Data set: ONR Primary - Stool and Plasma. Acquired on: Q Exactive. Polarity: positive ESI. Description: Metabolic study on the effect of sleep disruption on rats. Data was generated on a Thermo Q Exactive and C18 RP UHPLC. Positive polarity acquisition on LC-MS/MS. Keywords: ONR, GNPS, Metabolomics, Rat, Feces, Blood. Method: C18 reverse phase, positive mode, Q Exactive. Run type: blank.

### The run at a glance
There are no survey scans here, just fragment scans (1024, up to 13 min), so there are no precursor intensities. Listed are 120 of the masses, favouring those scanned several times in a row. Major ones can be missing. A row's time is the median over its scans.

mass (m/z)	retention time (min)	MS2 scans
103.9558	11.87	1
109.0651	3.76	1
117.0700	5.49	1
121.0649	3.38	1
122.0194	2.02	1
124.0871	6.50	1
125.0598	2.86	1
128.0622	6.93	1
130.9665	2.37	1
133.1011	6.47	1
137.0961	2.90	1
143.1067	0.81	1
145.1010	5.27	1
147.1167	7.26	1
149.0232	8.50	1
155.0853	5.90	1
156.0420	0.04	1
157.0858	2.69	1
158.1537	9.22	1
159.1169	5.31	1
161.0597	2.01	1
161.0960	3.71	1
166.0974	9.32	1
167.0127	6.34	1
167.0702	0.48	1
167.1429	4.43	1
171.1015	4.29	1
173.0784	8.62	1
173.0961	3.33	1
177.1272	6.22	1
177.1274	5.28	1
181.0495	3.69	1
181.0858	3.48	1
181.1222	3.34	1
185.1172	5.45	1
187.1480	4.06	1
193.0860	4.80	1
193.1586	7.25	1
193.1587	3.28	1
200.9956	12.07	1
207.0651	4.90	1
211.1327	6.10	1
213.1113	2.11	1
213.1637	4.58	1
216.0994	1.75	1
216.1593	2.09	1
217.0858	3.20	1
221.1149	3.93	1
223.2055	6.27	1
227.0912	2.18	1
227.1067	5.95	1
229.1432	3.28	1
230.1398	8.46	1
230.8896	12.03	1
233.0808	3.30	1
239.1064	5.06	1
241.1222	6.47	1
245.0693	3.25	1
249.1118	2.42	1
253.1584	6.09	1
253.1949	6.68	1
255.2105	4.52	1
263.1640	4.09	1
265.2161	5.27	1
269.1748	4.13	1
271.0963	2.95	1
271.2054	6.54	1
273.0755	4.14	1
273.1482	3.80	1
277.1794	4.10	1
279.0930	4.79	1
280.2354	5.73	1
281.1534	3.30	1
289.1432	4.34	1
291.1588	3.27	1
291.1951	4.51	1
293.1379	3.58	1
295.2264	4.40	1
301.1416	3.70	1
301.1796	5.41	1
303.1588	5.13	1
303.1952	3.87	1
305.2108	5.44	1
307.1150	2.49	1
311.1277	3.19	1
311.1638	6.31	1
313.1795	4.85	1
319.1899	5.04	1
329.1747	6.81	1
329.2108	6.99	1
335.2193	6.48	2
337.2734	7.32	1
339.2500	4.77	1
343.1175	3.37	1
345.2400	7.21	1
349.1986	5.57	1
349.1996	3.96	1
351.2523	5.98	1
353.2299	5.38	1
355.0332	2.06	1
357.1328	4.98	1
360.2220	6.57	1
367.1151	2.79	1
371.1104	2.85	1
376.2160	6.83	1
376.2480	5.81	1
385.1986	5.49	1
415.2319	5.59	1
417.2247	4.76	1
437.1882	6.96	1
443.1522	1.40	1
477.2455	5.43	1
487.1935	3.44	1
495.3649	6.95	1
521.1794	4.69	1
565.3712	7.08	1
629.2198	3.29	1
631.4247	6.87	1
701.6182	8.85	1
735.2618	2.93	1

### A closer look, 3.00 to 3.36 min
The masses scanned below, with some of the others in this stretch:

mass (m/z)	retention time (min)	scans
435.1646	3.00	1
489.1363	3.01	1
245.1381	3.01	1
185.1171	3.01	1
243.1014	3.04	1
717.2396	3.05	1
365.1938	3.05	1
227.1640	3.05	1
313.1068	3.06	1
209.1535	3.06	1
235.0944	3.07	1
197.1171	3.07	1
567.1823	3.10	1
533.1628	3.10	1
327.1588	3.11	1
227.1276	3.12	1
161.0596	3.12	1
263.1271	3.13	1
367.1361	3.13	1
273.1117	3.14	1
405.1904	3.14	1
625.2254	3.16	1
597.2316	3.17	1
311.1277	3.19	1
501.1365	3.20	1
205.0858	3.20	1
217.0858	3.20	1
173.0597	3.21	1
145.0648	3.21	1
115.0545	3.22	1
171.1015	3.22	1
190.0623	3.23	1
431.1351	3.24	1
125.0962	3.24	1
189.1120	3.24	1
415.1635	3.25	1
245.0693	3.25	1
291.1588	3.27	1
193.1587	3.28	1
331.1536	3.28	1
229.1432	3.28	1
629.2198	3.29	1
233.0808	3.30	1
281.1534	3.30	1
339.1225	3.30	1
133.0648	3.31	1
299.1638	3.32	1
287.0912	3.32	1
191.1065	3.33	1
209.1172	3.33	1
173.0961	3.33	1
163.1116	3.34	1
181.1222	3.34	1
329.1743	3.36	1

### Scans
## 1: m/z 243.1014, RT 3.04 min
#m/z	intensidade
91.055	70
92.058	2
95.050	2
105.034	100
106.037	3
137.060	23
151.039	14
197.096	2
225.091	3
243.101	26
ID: Composition C15H15O3+; not identified further.
Assigned peaks:
- 91.055 C7H7+
- 105.034 C7H5O+
- 137.060 C8H9O2+
- 151.039 C8H7O3+ (loss of C7H8)
- 243.101 C15H15O3+ (precursor)

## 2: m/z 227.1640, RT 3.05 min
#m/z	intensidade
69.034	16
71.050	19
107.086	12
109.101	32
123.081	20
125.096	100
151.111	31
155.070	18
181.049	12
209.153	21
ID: Ion C13H23O3+, likely [M+H]+ of C13H22O3; structure open.
Assigned peaks:
- 69.034 C4H5O+
- 71.050 C4H7O+
- 107.086 C8H11+
- 109.101 C8H13+
- 123.081 C8H11O+
- 125.096 C8H13O+
- 151.111 C10H15O+ (loss of C3H8O2)
- 155.070 C8H11O3+ (loss of C5H12)
- 209.153 C13H21O2+ (loss of H2O)

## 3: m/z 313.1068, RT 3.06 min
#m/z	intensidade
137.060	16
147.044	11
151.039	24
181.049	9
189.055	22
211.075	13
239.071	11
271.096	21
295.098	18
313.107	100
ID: Composition C18H17O5+; not identified further.
Assigned peaks:
- 137.060 C8H9O2+
- 147.044 C9H7O2+
- 151.039 C8H7O3+
- 181.049 C9H9O4+
- 189.055 C11H9O3+
- 211.075 C14H11O2+
- 239.071 C15H11O3+ (loss of C3H6O2)
- 313.107 C18H17O5+ (precursor)

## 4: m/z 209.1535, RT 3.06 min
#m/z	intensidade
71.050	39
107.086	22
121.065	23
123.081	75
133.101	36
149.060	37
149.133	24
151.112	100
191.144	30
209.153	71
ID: Comes out with scan 2, and the two masses fit one molecule, C13H22O3, as [M+H]+ there and [M+H-H2O]+ here. The ion is then C13H21O2+.
Structure candidates for C13H20O2 [M+H]+, most likely first:
- CC(=O)C=CC12OC1(C)CCCC2(C)C (0.22)
- 3,5,5-trimethyl-4-(3-oxobutyl)cyclohex-2-en-1-one, CC(=O)CCC1C(C)=CC(=O)CC1(C)C (0.09)
- not listed (0.69)
Assigned peaks:
- 71.050 C4H7O+
- 107.086 C8H11+
- 121.065 C8H9O+ (loss of C5H12O)
- 123.081 C8H11O+ (loss of C5H10O)
- 133.101 C10H13+ (loss of C3H8O2)
- 149.133 C11H17+ (loss of C2H4O2)
- 151.112 C10H15O+ (loss of C3H6O)
- 191.144 C13H19O+ (loss of H2O)
- 209.153 C13H21O2+ (precursor)

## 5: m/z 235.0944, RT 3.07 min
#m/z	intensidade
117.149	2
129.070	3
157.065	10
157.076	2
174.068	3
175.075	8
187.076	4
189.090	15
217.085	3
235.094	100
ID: Ion formula probably C11H16NaO4+. Another ion of the same compound would help confirm this.

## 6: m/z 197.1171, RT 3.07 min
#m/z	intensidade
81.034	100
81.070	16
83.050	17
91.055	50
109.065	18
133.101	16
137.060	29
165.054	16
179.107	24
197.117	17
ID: Ion C11H17O3+, likely [M+H]+ of C11H16O3; structure open.
Structure candidates for C11H16O3 [M+H]+, most likely first:
- 7-(furan-2-yl)heptanoic acid, O=C(O)CCCCCCc1ccco1 (in silico) (0.15)
- not listed (0.85)
Assigned peaks:
- 81.034 C5H5O+
- 81.070 C6H9+
- 83.050 C5H7O+
- 91.055 C7H7+
- 109.065 C7H9O+ (loss of C4H8O2)
- 133.101 C10H13+ (loss of CH2O2 + H2O)
- 137.060 C8H9O2+ (loss of C3H8O)
- 179.107 C11H15O2+ (loss of H2O)
- 197.117 C11H17O3+ (precursor)

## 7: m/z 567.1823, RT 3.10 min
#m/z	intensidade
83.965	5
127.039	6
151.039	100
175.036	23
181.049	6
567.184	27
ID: Low-mass fragments fit 151.039 C8H7O3+, 127.039 C6H7O3+.

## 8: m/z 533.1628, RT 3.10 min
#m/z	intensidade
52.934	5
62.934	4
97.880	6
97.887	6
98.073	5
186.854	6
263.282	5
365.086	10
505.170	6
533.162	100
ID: Ion formula probably C24H30NaO12+.

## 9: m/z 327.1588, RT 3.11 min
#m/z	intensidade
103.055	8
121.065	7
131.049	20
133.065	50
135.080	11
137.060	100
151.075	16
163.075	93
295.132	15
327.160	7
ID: Composition C20H23O4+; not identified further.
Assigned peaks:
- 103.055 C8H7+
- 121.065 C8H9O+
- 131.049 C9H7O+
- 133.065 C9H9O+
- 135.080 C9H11O+
- 137.060 C8H9O2+
- 151.075 C9H11O2+
- 163.075 C10H11O2+
- 327.160 C20H23O4+ (precursor)

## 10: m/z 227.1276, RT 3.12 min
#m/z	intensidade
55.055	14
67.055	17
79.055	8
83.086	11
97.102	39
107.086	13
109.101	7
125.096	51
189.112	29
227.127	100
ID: Composition C12H19O4+; not identified further.
Assigned peaks:
- 55.055 C4H7+
- 67.055 C5H7+
- 79.055 C6H7+
- 83.086 C6H11+
- 97.102 C7H13+
- 107.086 C8H11+
- 109.101 C8H13+
- 125.096 C8H13O+
- 189.112 C9H17O4+ (loss of C3H2)
- 227.127 C12H19O4+ (precursor)

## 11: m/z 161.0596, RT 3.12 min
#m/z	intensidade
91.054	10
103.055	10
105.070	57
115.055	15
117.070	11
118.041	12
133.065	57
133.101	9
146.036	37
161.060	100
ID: Composition C10H9O2+; not identified further. Likely class: Cinnamic acids and derivatives.
Assigned peaks:
- 91.054 C7H7+ (loss of C3H2O2)
- 103.055 C8H7+ (loss of C2H2O2)
- 105.070 C8H9+ (loss of C2O2)
- 115.055 C9H7+ (loss of CH2O2)
- 117.070 C9H9+ (loss of CO2)
- 118.041 C8H6O+•
- 133.065 C9H9O+ (loss of CO)
- 146.036 C9H6O2+•
- 161.060 C10H9O2+ (precursor)

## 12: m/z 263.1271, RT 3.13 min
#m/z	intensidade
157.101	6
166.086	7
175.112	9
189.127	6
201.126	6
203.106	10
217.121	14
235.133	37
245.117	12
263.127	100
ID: Ion C15H19O4+, likely [M+H]+ of C15H18O4; structure open.
Structure candidates for C15H18O4 [M+H]+, most likely first:
- CC1=C2CCC(C)C34OC(=O)CC3C4(C)C2OC1=O (0.10)
- CC1=C2C(=O)CC(C)C3CCC(=O)C3(C)C2OC1=O (0.03)
- not listed (0.87)
Assigned peaks:
- 157.101 C12H13+
- 175.112 C12H15O+ (loss of C3H4O3)
- 189.127 C13H17O+ (loss of C2H2O3)
- 235.133 C14H19O3+ (loss of CO)
- 263.127 C15H19O4+ (precursor)

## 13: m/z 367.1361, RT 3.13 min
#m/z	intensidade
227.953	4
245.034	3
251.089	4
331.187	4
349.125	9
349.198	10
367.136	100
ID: Ion formula probably C16H24NaO8+.

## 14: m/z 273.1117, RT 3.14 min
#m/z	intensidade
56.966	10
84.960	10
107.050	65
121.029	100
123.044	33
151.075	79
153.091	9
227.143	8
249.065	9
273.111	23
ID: Ion C16H17O4+, likely [M+H]+ of C16H16O4; structure open.
Assigned peaks:
- 107.050 C7H7O+
- 121.029 C7H5O2+
- 123.044 C7H7O2+
- 151.075 C9H11O2+
- 153.091 C9H13O2+
- 273.111 C16H17O4+ (precursor)

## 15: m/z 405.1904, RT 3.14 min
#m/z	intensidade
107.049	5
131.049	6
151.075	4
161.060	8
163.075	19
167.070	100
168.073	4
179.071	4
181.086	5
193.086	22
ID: Composition C22H29O7+; not identified further.
Assigned peaks:
- 107.049 C7H7O+
- 131.049 C9H7O+
- 151.075 C9H11O2+
- 161.060 C10H9O2+
- 163.075 C10H11O2+
- 167.070 C9H11O3+
- 181.086 C10H13O3+
- 193.086 C11H13O3+

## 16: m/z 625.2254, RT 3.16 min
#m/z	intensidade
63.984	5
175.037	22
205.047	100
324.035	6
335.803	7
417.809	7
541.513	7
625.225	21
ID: Ion formula probably C31H38NaO12+.
Assigned peaks:
- 175.037 C8H8NaO3+
- 205.047 C9H10NaO4+
- 625.225 C31H38NaO12+ (precursor)

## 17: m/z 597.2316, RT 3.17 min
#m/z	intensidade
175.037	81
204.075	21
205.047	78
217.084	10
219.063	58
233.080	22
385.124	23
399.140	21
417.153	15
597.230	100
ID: Ion C30H38NaO11+, likely [M+Na]+ of C30H38O11; structure open.
Assigned peaks:
- 175.037 C8H8NaO3+
- 204.075 C10H13NaO3+•
- 205.047 C9H10NaO4+
- 217.084 C11H14NaO3+
- 219.063 C10H12NaO4+
- 233.080 C13H13O4+
- 417.153 C20H26NaO8+
- 597.230 C30H38NaO11+ (precursor)

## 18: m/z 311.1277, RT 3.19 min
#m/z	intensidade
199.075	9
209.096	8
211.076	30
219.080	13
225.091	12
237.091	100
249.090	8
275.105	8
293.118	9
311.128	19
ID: Composition C19H19O4+; not identified further.
Assigned peaks:
- 209.096 C15H13O+
- 211.076 C14H11O2+
- 219.080 C16H11O+ (loss of C3H8O3)
- 225.091 C15H13O2+ (loss of C4H6O2)
- 237.091 C16H13O2+ (loss of C3H6O2)
- 293.118 C19H17O3+ (loss of H2O)
- 311.128 C19H19O4+ (precursor)

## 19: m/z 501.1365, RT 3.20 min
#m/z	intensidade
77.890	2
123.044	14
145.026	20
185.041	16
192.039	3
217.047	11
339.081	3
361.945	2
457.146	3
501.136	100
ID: Ion C23H26NaO11+, likely [M+Na]+ of C23H26O11; structure open.
Structure candidates for C23H26O11 [M+Na]+, most likely first:
- COc1cc(C=CC(=O)OCc2ccc(OC3OC(CO)C(O)C(O)C3O)c(O)c2)ccc1O (in silico) (0.11)
- not listed (0.89)
Assigned peaks:
- 123.044 C7H7O2+
- 145.026 C7H6NaO2+
- 185.041 C6H10NaO5+
- 192.039 C8H9NaO4+•
- 217.047 C10H10NaO4+
- 501.136 C23H26NaO11+ (precursor)

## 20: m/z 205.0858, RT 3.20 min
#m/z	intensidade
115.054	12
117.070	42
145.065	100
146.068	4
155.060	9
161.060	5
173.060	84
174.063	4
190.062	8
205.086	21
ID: Composition C12H13O3+; not identified further.
Assigned peaks:
- 115.054 C9H7+ (loss of C3H6O3)
- 117.070 C9H9+ (loss of C3H4O3)
- 145.065 C10H9O+ (loss of C2H4O2)
- 161.060 C10H9O2+ (loss of C2H4O)
- 173.060 C11H9O2+ (loss of CH4O)
- 205.086 C12H13O3+ (precursor)

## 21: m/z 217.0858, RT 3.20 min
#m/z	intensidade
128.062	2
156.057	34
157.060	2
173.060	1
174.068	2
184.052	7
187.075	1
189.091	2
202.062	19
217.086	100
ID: Composition C13H13O3+; not identified further.
Assigned peaks:
- 156.057 C11H8O+•
- 173.060 C11H9O2+ (loss of C2H4O)
- 184.052 C12H8O2+•
- 187.075 C12H11O2+ (loss of CH2O)
- 189.091 C12H13O2+ (loss of CO)
- 202.062 C12H10O3+•
- 217.086 C13H13O3+ (precursor)

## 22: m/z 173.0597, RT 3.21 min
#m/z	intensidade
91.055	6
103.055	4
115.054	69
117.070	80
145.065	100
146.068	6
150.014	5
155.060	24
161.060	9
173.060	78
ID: Composition C11H9O2+; not identified further.
Assigned peaks:
- 91.055 C7H7+ (loss of C4H2O2)
- 115.054 C9H7+ (loss of C2H2O2)
- 117.070 C9H9+ (loss of C2O2)
- 145.065 C10H9O+ (loss of CO)
- 173.060 C11H9O2+ (precursor)

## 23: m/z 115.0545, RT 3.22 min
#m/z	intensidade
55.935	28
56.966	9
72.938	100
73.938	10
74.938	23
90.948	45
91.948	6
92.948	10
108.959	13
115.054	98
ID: Composition C9H7+; not identified further. May be an in-source fragment. Much of the strong signal is not assigned to this ion.

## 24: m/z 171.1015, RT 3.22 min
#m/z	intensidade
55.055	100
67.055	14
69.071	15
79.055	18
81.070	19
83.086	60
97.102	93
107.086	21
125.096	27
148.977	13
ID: Composition C9H15O3+; not identified further. Likely class: Lactones.
Assigned peaks:
- 55.055 C4H7+
- 67.055 C5H7+
- 69.071 C5H9+
- 79.055 C6H7+ (loss of C3H8O3)
- 81.070 C6H9+ (loss of C3H6O3)
- 83.086 C6H11+ (loss of C3H4O3)
- 97.102 C7H13+ (loss of C2H2O3)
- 107.086 C8H11+ (loss of CH2O2 + H2O)
- 125.096 C8H13O+ (loss of CH2O2)

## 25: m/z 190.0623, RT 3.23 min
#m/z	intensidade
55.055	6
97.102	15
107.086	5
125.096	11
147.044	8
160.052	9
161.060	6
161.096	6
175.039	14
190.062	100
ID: Neutral losses: CH2O to 160.052. Low-mass fragments fit 125.096 C8H13O+, 107.086 C8H11+, 97.102 C7H13+.

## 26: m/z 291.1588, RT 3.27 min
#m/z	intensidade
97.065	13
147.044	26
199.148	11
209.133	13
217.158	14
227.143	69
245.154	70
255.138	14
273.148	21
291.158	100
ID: Ion C17H23O4+, likely [M+H]+ of C17H22O4; structure open.
Assigned peaks:
- 97.065 C6H9O+
- 147.044 C9H7O2+
- 199.148 C15H19+ (loss of C2H4O4)
- 209.133 C16H17+
- 217.158 C15H21O+ (loss of C2H2O3)
- 227.143 C16H19O+ (loss of CH2O2 + H2O)
- 245.154 C16H21O2+ (loss of CH2O2)
- 255.138 C17H19O2+ (loss of 2 H2O)
- 273.148 C17H21O3+ (loss of H2O)
- 291.158 C17H23O4+ (precursor)

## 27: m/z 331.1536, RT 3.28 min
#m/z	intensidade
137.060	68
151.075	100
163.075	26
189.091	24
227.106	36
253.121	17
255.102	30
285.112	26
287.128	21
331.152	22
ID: Ion C19H23O5+, likely [M+H]+ of C19H22O5; structure open.
Assigned peaks:
- 137.060 C8H9O2+
- 151.075 C9H11O2+
- 163.075 C10H11O2+
- 189.091 C12H13O2+
- 227.106 C15H15O2+
- 255.102 C16H15O3+ (loss of C3H8O2)
- 285.112 C17H17O4+ (loss of C2H6O)
- 287.128 C17H19O4+ (loss of C2H4O)
- 331.152 C19H23O5+ (precursor)

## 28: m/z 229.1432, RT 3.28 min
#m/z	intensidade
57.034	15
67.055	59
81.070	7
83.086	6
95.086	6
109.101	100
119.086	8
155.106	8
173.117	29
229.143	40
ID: Ion C12H21O4+, likely [M+H]+ of C12H20O4; structure open.
Assigned peaks:
- 57.034 C3H5O+
- 67.055 C5H7+
- 81.070 C6H9+
- 83.086 C6H11+
- 95.086 C7H11+
- 109.101 C8H13+
- 119.086 C9H11+
- 155.106 C9H15O2+ (loss of C3H6O2)
- 173.117 C9H17O3+ (loss of C3H4O)
- 229.143 C12H21O4+ (precursor)

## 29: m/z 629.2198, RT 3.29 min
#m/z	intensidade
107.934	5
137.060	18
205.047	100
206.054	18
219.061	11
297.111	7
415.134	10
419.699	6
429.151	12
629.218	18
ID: Ion C30H38NaO13+, likely [M+Na]+ of C30H38O13; structure open.
Structure candidates for C30H38O13 [M+Na]+, most likely first:
- COc1cc(C(O)C(CO)Oc2c(OC)cc(C(O)C(CO)Oc3c(OC)cc(CO)cc3OC)cc2OC)ccc1O (in silico) (0.19)
- not listed (0.81)
Assigned peaks:
- 137.060 C8H9O2+
- 205.047 C9H10NaO4+
- 297.111 C16H18NaO4+
- 629.218 C30H38NaO13+ (precursor)

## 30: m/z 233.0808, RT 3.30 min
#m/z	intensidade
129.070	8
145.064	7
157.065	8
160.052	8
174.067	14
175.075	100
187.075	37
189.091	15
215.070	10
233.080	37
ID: Ion C13H13O4+, likely [M+H]+ of C13H12O4; structure open.
Assigned peaks:
- 129.070 C10H9+
- 145.064 C10H9O+ (loss of C3H4O3)
- 157.065 C11H9O+ (loss of C2H4O3)
- 174.067 C11H10O2+•
- 175.075 C11H11O2+ (loss of C2H2O2)
- 187.075 C12H11O2+ (loss of CH2O2)
- 189.091 C12H13O2+ (loss of CO2)
- 215.070 C13H11O3+ (loss of H2O)
- 233.080 C13H13O4+ (precursor)

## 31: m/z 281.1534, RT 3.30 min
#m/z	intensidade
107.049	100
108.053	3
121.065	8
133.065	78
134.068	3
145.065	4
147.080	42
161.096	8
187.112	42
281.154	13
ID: Composition C19H21O2+; not identified further.
Assigned peaks:
- 107.049 C7H7O+
- 121.065 C8H9O+
- 133.065 C9H9O+
- 145.065 C10H9O+
- 147.080 C10H11O+
- 161.096 C11H13O+
- 187.112 C13H15O+ (loss of C6H6O)
- 281.154 C19H21O2+ (precursor)

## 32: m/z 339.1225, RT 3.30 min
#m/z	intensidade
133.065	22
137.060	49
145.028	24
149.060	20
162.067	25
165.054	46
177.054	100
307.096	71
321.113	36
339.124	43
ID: Composition C20H19O5+; not identified further.
Structure candidates for C20H20O6 [M+H-H2O]+, most likely first:
- COc1cc(C=C(C=O)Oc2ccc(C=CCO)cc2OC)ccc1O (in silico) (0.10)
- COc1cc(C=CCO)ccc1Oc1ccc(C=CC(=O)O)cc1OC (0.04)
- not listed (0.86)
Assigned peaks:
- 133.065 C9H9O+
- 137.060 C8H9O2+
- 145.028 C9H5O2+
- 149.060 C9H9O2+
- 162.067 C10H10O2+•
- 165.054 C9H9O3+
- 177.054 C10H9O3+
- 307.096 C19H15O4+ (loss of CH4O)
- 321.113 C20H17O4+ (loss of H2O)
- 339.124 C20H19O5+ (precursor)

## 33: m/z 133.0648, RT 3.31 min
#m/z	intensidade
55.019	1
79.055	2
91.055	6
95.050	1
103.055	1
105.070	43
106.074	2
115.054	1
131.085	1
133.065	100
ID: Composition C9H9O+; not identified further.
Assigned peaks:
- 79.055 C6H7+ (loss of C3H2O)
- 91.055 C7H7+ (loss of C2H2O)
- 105.070 C8H9+ (loss of CO)
- 133.065 C9H9O+ (precursor)

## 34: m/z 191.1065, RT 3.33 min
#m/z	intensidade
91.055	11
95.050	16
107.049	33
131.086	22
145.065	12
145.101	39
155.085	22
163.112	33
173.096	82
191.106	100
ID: Composition C12H15O2+; not identified further.
Assigned peaks:
- 91.055 C7H7+
- 95.050 C6H7O+ (loss of C6H8O)
- 107.049 C7H7O+ (loss of C5H8O)
- 131.086 C10H11+ (loss of C2H4O2)
- 145.065 C10H9O+ (loss of C2H6O)
- 145.101 C11H13+ (loss of CH2O2)
- 155.085 C12H11+ (loss of 2 H2O)
- 163.112 C11H15O+ (loss of CO)
- 173.096 C12H13O+ (loss of H2O)
- 191.106 C12H15O2+ (precursor)

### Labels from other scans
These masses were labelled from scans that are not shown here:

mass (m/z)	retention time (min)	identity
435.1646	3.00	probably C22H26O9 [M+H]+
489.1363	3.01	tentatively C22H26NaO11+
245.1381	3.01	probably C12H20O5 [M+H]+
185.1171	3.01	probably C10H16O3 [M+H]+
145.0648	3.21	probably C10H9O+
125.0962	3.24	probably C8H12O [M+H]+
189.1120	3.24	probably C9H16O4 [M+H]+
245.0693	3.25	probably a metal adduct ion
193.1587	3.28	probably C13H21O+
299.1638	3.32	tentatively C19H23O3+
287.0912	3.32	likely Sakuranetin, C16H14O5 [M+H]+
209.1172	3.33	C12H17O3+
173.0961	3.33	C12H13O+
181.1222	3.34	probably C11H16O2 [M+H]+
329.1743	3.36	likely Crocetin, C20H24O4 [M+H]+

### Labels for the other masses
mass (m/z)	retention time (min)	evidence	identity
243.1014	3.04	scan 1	C15H15O3+
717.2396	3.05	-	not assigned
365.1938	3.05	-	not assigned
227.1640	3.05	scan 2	probably C13H22O3 [M+H]+
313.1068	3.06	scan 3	C18H17O5+
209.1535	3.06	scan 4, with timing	probably [M+H-H2O]+ of the molecule that gives 227.1640 (C13H22O3)
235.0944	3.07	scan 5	tentatively C11H16NaO4+
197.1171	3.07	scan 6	probably C11H16O3 [M+H]+
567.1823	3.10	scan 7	not assigned
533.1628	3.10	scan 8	tentatively C24H30NaO12+
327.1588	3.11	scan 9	C20H23O4+
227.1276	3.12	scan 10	C12H19O4+
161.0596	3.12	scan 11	C10H9O2+
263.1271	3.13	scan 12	probably C15H18O4 [M+H]+
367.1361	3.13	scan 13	tentatively C16H24NaO8+
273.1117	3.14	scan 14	probably C16H16O4 [M+H]+
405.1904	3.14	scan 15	C22H29O7+
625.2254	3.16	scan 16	tentatively C31H38NaO12+
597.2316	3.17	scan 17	probably C30H38O11 [M+Na]+
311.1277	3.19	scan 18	C19H19O4+
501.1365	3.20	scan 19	probably C23H26O11 [M+Na]+
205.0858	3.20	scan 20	C12H13O3+
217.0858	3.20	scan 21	C13H13O3+
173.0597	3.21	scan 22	C11H9O2+
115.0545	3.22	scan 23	probably C9H7+ (the spectrum may be mixed)
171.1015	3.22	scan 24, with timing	probably [M+H-H2O]+ of the molecule that gives 189.1120 (C9H16O4)
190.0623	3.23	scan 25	not assigned
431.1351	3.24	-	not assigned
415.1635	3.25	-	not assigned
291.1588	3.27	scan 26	probably C17H22O4 [M+H]+
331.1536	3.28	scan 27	probably C19H22O5 [M+H]+
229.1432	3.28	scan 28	probably C12H20O4 [M+H]+
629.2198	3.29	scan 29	probably C30H38O13 [M+Na]+
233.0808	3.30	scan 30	probably C13H12O4 [M+H]+
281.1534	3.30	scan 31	C19H21O2+
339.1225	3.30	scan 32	C20H19O5+
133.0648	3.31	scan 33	C9H9O+
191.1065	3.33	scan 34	C12H15O2+
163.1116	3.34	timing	probably [M+H-H2O]+ of the molecule that gives 181.1222 (C11H16O2)

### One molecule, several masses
- At 3.05 min, 2 masses probably come from one molecule, C13H22O3: 227.1640 [M+H]+ and 209.1535 [M+H-H2O]+.
- At 3.24 min, 2 masses probably come from one molecule, C9H16O4: 189.1120 [M+H]+ and 171.1015 [M+H-H2O]+.
- At 3.34 min, 2 masses probably come from one molecule, C11H16O2: 181.1222 [M+H]+ and 163.1116 [M+H-H2O]+.